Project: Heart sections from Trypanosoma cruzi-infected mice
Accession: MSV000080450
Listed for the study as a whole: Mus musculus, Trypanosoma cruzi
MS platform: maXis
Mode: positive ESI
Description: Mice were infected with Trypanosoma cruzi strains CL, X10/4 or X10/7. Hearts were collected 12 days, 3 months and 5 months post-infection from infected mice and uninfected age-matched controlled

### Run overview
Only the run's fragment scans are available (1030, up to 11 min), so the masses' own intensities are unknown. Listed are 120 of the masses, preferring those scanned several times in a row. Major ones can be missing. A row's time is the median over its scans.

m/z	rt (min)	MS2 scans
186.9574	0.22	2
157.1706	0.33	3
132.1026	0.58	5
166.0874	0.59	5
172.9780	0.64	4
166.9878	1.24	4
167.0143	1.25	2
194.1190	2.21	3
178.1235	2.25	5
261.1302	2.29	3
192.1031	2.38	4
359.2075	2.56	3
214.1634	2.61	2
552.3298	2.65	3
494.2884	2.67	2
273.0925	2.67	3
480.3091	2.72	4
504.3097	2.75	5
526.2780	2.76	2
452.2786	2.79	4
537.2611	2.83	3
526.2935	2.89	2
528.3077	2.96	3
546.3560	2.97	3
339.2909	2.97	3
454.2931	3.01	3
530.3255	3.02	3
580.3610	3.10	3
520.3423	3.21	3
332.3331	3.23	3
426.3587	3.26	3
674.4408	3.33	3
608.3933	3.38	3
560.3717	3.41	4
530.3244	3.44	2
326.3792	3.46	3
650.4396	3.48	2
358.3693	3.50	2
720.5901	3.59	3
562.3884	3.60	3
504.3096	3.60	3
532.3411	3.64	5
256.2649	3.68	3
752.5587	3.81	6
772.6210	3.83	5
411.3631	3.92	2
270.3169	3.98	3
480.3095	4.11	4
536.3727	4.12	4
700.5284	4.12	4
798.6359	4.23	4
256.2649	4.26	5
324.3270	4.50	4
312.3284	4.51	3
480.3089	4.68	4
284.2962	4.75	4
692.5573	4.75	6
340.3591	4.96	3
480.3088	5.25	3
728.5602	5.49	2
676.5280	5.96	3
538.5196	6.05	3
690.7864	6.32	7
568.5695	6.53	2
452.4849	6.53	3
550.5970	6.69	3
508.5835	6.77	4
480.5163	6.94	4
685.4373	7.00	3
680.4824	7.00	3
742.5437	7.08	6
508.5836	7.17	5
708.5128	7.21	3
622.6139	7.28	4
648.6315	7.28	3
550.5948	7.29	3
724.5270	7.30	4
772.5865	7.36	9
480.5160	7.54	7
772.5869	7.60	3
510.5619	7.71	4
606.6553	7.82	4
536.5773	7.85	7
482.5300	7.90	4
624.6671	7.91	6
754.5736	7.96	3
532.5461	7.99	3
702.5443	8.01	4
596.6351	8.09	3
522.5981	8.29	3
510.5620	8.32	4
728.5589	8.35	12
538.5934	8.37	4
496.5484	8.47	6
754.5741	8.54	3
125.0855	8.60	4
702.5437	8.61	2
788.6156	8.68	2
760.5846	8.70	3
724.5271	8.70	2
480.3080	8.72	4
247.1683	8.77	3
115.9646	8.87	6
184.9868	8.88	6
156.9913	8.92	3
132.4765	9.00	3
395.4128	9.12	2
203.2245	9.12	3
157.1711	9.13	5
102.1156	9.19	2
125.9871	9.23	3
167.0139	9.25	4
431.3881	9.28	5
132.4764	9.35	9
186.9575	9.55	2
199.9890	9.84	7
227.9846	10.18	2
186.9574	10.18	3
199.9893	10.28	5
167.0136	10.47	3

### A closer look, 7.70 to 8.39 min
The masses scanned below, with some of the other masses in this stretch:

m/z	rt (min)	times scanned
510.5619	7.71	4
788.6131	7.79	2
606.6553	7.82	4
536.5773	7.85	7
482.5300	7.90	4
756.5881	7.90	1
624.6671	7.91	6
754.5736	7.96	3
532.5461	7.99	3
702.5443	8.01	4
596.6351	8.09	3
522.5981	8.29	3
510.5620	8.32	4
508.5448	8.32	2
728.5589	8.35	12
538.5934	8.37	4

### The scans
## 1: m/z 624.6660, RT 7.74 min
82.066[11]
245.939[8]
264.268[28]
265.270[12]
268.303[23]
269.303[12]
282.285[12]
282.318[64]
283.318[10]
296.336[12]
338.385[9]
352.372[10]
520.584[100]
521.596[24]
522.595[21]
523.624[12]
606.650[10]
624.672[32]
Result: Ion formula probably C41H86NO2+. Confidence 0.59.
Fragment ions:
624.672 C41H86NO2+ precursor
522.595 C36H76N+
520.584 C36H74N+
282.318 C19H40N+
268.303 C18H38N+
264.268 C18H34N+
82.066 C5H8N+

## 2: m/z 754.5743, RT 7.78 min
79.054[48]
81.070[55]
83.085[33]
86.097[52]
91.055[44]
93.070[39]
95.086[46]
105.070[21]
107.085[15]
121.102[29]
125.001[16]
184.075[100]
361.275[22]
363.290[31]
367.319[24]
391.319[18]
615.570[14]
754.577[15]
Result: Ion formula C43H81NO7P+; adduct and structure open. Confidence 0.99. Likely class: Glycerophospholipids.
Fragment ions:
754.577 C43H81NO7P+ precursor
391.319 C25H43O3+
367.319 C23H43O3+
363.290 C23H39O3+
361.275 C23H37O3+
121.102 C9H13+
107.085 C8H11+
105.070 C8H9+
95.086 C7H11+
93.070 C7H9+
91.055 C7H7+
86.097 C5H12N+
83.085 C6H11+
81.070 C6H9+
79.054 C6H7+

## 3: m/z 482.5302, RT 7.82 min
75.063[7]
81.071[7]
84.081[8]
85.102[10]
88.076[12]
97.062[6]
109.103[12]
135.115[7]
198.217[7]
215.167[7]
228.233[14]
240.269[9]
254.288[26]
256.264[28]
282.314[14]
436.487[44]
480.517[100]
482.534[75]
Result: Mass differences fit C2H6O to 436.487. Fragments with one fitting formula: 88.076 C4H10NO+, 85.102 C6H13+, 84.081 C5H10N+, 81.071 C6H9+. Ranked ion formulas (unconfirmed): C32H68NO+, score 0.44. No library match.

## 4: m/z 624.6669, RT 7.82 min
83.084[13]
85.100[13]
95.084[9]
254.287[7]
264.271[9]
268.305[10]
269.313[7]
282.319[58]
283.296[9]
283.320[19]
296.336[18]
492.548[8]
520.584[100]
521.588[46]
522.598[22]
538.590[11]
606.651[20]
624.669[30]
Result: Ion formula probably C41H86NO2+. Confidence 0.57.
Fragment ions:
624.669 C41H86NO2+ precursor
538.590 C36H76NO+ loss of C5H10O
522.598 C36H76N+
520.584 C36H74N+
492.548 C34H70N+
282.319 C19H40N+
264.271 C18H34N+
254.287 C17H36N+
95.084 C7H11+
85.100 C6H13+
83.084 C6H11+

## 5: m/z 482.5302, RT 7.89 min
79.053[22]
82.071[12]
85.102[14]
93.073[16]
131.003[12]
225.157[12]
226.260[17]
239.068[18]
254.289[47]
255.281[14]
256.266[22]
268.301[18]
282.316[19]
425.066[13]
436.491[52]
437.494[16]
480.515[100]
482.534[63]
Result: Mass differences fit C2H6O to 436.491. Fragments with one fitting formula: 85.102 C6H13+. No formula scored well. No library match.

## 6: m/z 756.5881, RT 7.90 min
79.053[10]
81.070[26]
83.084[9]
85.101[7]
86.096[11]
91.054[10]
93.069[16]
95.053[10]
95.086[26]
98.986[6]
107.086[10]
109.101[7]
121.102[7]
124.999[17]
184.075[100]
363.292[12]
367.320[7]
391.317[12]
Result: Level 4: C43H83NO7P+.
Fragment ions:
367.320 C23H43O3+
363.292 C23H39O3+
121.102 C9H13+
109.101 C8H13+
107.086 C8H11+
98.986 H4O4P+
95.086 C7H11+
93.069 C7H9+
91.054 C7H7+
86.096 C5H12N+
85.101 C6H13+
83.084 C6H11+
81.070 C6H9+
79.053 C6H7+

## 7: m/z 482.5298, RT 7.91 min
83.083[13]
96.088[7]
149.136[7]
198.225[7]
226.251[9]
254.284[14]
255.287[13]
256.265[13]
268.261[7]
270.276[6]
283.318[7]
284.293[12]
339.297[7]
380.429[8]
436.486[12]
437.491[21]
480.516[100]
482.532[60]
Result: Mass differences fit C2H6O to 436.486. Ranked ion formulas (unconfirmed): C32H68NO+, score 0.26. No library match.

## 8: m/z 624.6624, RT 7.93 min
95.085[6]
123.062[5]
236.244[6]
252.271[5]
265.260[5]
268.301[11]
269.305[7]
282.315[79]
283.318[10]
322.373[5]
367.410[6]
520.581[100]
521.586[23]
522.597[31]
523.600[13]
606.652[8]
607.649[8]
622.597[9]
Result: Ranked ion formulas (unconfirmed): C41H86NO2+, score 0.86. The first would be C41H85NO2 as [M+H]+. Assuming C41H86NO2+: fragment formulas: 606.652 C41H84NO+, 522.597 C36H76N+, 520.581 C36H74N+, 282.315 C19H40N+, 268.301 C18H38N+, 252.271 C17H34N+, 95.085 C7H11+. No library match.

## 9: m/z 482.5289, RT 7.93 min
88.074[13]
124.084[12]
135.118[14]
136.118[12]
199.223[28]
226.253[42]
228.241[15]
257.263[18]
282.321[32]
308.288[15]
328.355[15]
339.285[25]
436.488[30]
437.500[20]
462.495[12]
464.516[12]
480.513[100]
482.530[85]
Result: Mass differences fit C2H6O to 436.488. Fragments with one fitting formula: 135.118 C10H15+. No formula scored well. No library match.

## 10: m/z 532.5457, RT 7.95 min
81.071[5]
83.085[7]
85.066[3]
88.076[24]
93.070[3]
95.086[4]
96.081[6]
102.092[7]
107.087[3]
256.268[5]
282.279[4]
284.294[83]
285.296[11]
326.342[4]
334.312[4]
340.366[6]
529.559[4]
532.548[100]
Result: Ion formula probably C36H70NO+. Confidence 0.67.
Fragment ions:
532.548 C36H70NO+ precursor
334.312 C22H40NO+
326.342 C21H44NO+
284.294 C18H38NO+
282.279 C18H36NO+
107.087 C8H11+
102.092 C5H12NO+
96.081 C6H10N+
95.086 C7H11+
93.070 C7H9+
88.076 C4H10NO+
85.066 C5H9O+
83.085 C6H11+
81.071 C6H9+
Candidates for C36H69NO [M+H]+, with the chance of each:
38% N-[(9Z,12Z)-octadeca-9,12-dienyl]octadecanamide, CCCCCC=CCC=CCCCCCCCCNC(=O)CCCCCCCCCCCCCCCCC
4% N-[(E)-octadec-9-enyl]octadec-9-enamide, CCCCCCCCC=CCCCCCCCCNC(=O)CCCCCCCC=CCCCCCCCC
58% none of these

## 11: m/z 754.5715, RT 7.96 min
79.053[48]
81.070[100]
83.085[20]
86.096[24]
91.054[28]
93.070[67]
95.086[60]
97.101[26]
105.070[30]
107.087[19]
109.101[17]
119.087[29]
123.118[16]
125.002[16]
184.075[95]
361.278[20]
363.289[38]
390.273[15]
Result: Ion formula C43H81NO7P+; adduct and structure open. Confidence 0.99. Likely class: Glycerophospholipids.
Fragment ions:
363.289 C23H39O3+
123.118 C9H15+
119.087 C9H11+
109.101 C8H13+
105.070 C8H9+
97.101 C7H13+
95.086 C7H11+
93.070 C7H9+
91.054 C7H7+
86.096 C5H12N+
83.085 C6H11+
81.070 C6H9+
79.053 C6H7+

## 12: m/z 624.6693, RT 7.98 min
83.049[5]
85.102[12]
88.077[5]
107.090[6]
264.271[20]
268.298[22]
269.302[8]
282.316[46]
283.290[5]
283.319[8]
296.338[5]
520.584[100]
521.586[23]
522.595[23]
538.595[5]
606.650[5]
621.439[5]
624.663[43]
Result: Ranked ion formulas (unconfirmed): C41H86NO2+, score 0.59. Assuming C41H86NO2+: assigned product ions: 538.595 C36H76NO+, 522.595 C36H76N+, 520.584 C36H74N+, 282.316 C19H40N+, 264.271 C18H34N+, 88.077 C4H10NO+, 85.102 C6H13+, 83.049 C5H7O+. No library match.

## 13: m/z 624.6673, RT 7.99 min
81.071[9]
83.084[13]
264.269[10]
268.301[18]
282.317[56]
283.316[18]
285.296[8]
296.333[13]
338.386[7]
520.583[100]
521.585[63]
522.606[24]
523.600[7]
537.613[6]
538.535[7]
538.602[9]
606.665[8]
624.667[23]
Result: Fragments with one fitting formula: 83.084 C6H11+, 81.071 C6H9+. No formula scored well. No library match.

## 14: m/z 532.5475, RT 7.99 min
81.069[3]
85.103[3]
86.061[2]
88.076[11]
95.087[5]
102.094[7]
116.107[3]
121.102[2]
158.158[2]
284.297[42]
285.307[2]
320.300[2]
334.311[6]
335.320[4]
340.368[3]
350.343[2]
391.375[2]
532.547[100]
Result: Ion formula probably C36H70NO+. Confidence 0.58.
Fragment ions:
532.547 C36H70NO+ precursor
350.343 C23H44NO+
334.311 C22H40NO+
284.297 C18H38NO+
121.102 C9H13+
116.107 C6H14NO+
95.087 C7H11+
88.076 C4H10NO+
86.061 C4H8NO+
85.103 C6H13+
81.069 C6H9+
Candidates for C36H69NO [M+H]+, with the chance of each:
38% N-[(9Z,12Z)-octadeca-9,12-dienyl]octadecanamide, CCCCCC=CCC=CCCCCCCCCNC(=O)CCCCCCCCCCCCCCCCC
62% none of these

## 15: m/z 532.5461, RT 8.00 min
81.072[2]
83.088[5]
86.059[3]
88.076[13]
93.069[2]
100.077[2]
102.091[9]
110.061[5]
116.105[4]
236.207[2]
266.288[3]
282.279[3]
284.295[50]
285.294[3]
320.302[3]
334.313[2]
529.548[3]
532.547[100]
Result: Ion formula probably C36H70NO+. Confidence 0.59.
Fragment ions:
532.547 C36H70NO+ precursor
334.313 C22H40NO+
284.295 C18H38NO+
282.279 C18H36NO+
110.061 C6H8NO+
102.091 C5H12NO+
93.069 C7H9+
88.076 C4H10NO+
86.059 C4H8NO+
Candidates for C36H69NO [M+H]+, with the chance of each:
38% N-[(9Z,12Z)-octadeca-9,12-dienyl]octadecanamide, CCCCCC=CCC=CCCCCCCCCNC(=O)CCCCCCCCCCCCCCCCC
4% N-[(E)-octadec-9-enyl]octadec-9-enamide, CCCCCCCCC=CCCCCCCCCNC(=O)CCCCCCCC=CCCCCCCCC
58% none of these

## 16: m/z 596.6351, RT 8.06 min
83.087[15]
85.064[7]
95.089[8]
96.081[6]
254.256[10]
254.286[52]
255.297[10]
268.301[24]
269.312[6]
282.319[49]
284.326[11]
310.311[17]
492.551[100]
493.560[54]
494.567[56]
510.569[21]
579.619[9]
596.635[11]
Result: Ion formula probably C39H82NO2+. Confidence 0.57.
Fragment ions:
596.635 C39H82NO2+ precursor
494.567 C34H72N+
492.551 C34H70N+
310.311 C20H40NO+
268.301 C18H38N+
254.286 C17H36N+
85.064 C5H9O+
83.087 C6H11+

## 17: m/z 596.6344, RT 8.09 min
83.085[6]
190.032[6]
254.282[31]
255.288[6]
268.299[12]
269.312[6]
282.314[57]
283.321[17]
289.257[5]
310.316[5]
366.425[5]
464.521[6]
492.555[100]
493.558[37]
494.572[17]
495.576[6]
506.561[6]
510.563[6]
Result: Ion formula probably C39H82NO2+. Confidence 0.59.
Fragment ions:
510.563 C34H72NO+ loss of C5H10O
494.572 C34H72N+
492.555 C34H70N+
464.521 C32H66N+
282.314 C19H40N+
268.299 C18H38N+
83.085 C6H11+

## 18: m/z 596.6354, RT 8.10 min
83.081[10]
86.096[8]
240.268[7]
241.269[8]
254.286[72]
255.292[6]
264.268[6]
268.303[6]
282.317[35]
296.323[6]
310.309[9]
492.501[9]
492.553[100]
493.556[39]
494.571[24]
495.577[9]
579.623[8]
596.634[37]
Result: Ranked ion formulas (unconfirmed): C39H82NO2+, score 0.89. The first would be C39H81NO2 as [M+H]+. Assuming C39H82NO2+: peaks explained: 494.571 C34H72N+, 492.553 C34H70N+, 310.309 C20H40NO+, 282.317 C19H40N+, 264.268 C18H34N+, 254.286 C17H36N+, 240.268 C16H34N+, 86.096 C5H12N+. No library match.

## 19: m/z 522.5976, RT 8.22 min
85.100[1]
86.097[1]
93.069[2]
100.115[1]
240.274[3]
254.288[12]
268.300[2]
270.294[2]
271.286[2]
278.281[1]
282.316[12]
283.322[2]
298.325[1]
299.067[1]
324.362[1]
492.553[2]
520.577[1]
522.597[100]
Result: Ion formula probably C36H76N+.

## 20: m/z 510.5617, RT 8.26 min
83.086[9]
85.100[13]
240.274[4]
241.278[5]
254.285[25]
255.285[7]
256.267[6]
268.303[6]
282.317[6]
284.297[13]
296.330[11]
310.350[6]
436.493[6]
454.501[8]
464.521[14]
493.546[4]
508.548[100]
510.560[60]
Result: Ion formula probably C34H72NO+.

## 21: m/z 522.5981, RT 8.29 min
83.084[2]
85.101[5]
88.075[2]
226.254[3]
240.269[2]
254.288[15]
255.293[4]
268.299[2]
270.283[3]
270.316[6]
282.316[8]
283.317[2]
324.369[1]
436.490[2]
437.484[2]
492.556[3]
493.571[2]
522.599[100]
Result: Ion formula probably C36H76N+. Confidence 0.84. Likely class: Organonitrogen compounds.
Fragment ions:
493.571 C35H73+ loss of CH3N
492.556 C34H70N+ loss of C2H6
436.490 C30H62N+ loss of C6H14
282.316 C19H40N+
270.316 C18H40N+
268.299 C18H38N+
240.269 C16H34N+
226.254 C15H32N+
85.101 C6H13+
83.084 C6H11+

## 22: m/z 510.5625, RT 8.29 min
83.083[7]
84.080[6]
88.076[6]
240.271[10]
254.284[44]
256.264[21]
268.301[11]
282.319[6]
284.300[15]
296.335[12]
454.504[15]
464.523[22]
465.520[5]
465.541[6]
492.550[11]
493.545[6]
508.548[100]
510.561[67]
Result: Ion formula C34H72NO+; adduct and structure open. This scan alone may not settle the call. Confidence 0.95.
Fragment ions:
510.561 C34H72NO+ precursor
492.550 C34H70N+ loss of H2O
465.541 C33H69+ loss of CH3NO
464.523 C32H66N+ loss of C2H6O
454.504 C30H64NO+ loss of C4H8
282.319 C19H40N+
268.301 C18H38N+
256.264 C16H34NO+
254.284 C17H36N+
240.271 C16H34N+
88.076 C4H10NO+
84.080 C5H10N+
Candidates for C34H71NO [M+H]+, with the chance of each:
13% CCCCCCCCCCCCCCCCCC[NH+]([O-])CCCCCCCCCCCCCCCC (in silico)
3% N-ethyl-N-hexadecylhexadecan-1-amine oxide, CCCCCCCCCCCCCCCC[N+]([O-])(CC)CCCCCCCCCCCCCCCC
84% none of these

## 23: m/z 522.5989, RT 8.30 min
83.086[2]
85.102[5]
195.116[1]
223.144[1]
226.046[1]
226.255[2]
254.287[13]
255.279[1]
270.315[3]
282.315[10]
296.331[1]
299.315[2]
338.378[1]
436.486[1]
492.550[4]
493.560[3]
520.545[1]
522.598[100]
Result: Ion formula probably C36H76N+. Confidence 0.72. Likely class: Organonitrogen compounds.
Fragment ions:
522.598 C36H76N+ precursor
492.550 C34H70N+ loss of C2H6
436.486 C30H62N+ loss of C6H14
338.378 C23H48N+
296.331 C20H42N+
282.315 C19H40N+
270.315 C18H40N+
254.287 C17H36N+
226.255 C15H32N+
85.102 C6H13+
83.086 C6H11+

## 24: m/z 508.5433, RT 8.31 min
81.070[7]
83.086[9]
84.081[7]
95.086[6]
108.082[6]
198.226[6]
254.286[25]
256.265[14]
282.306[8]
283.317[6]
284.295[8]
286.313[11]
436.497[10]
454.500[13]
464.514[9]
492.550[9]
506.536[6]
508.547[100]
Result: Ion formula probably C34H70NO+. This scan alone may not settle the call. Confidence 0.72.
Fragment ions:
508.547 C34H70NO+ precursor
454.500 C30H64NO+ loss of C4H6
286.313 C18H40NO+
284.295 C18H38NO+
256.265 C16H34NO+
254.286 C17H36N+
95.086 C7H11+
84.081 C5H10N+
83.086 C6H11+
81.070 C6H9+
Candidates for C34H69NO [M+H]+, with the chance of each:
24% N-octadecylhexadecanamide, CCCCCCCCCCCCCCCCCCNC(=O)CCCCCCCCCCCCCCC
7% N-hexadecyloctadecanamide, CCCCCCCCCCCCCCCCCC(=O)NCCCCCCCCCCCCCCCC
69% none of these

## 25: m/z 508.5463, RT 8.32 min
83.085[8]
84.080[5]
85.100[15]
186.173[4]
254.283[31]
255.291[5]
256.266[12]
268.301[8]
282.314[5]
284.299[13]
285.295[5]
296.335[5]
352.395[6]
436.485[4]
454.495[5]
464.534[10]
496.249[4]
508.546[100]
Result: Ion formula probably C34H70NO+. This scan alone may not settle the call.

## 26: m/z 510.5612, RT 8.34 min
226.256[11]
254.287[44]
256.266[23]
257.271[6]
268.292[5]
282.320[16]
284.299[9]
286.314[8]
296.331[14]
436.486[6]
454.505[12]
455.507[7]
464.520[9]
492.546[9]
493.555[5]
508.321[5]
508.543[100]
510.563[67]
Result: Ion formula C34H72NO+; adduct and structure open.

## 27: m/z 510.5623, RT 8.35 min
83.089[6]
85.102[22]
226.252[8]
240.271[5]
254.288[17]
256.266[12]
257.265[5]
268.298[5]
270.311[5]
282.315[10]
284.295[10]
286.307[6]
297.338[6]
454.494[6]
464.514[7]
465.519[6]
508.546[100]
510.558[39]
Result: Ion formula C34H72NO+; adduct and structure open.

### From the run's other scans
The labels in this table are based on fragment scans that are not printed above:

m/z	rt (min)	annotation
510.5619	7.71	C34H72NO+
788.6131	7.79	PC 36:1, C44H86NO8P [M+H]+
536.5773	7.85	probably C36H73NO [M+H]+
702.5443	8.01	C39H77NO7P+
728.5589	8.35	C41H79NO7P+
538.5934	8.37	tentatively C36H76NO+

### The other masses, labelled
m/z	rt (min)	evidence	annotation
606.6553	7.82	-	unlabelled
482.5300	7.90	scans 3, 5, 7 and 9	unlabelled
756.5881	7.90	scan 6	C43H83NO7P+
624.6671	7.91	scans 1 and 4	tentatively C41H86NO2+
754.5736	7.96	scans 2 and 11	C43H81NO7P+
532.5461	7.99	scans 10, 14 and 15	tentatively C36H70NO+
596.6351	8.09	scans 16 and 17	tentatively C39H82NO2+
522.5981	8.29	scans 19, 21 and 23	tentatively C36H76N+
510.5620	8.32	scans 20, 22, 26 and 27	tentatively C34H72NO+
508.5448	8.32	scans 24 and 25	tentatively C34H70NO+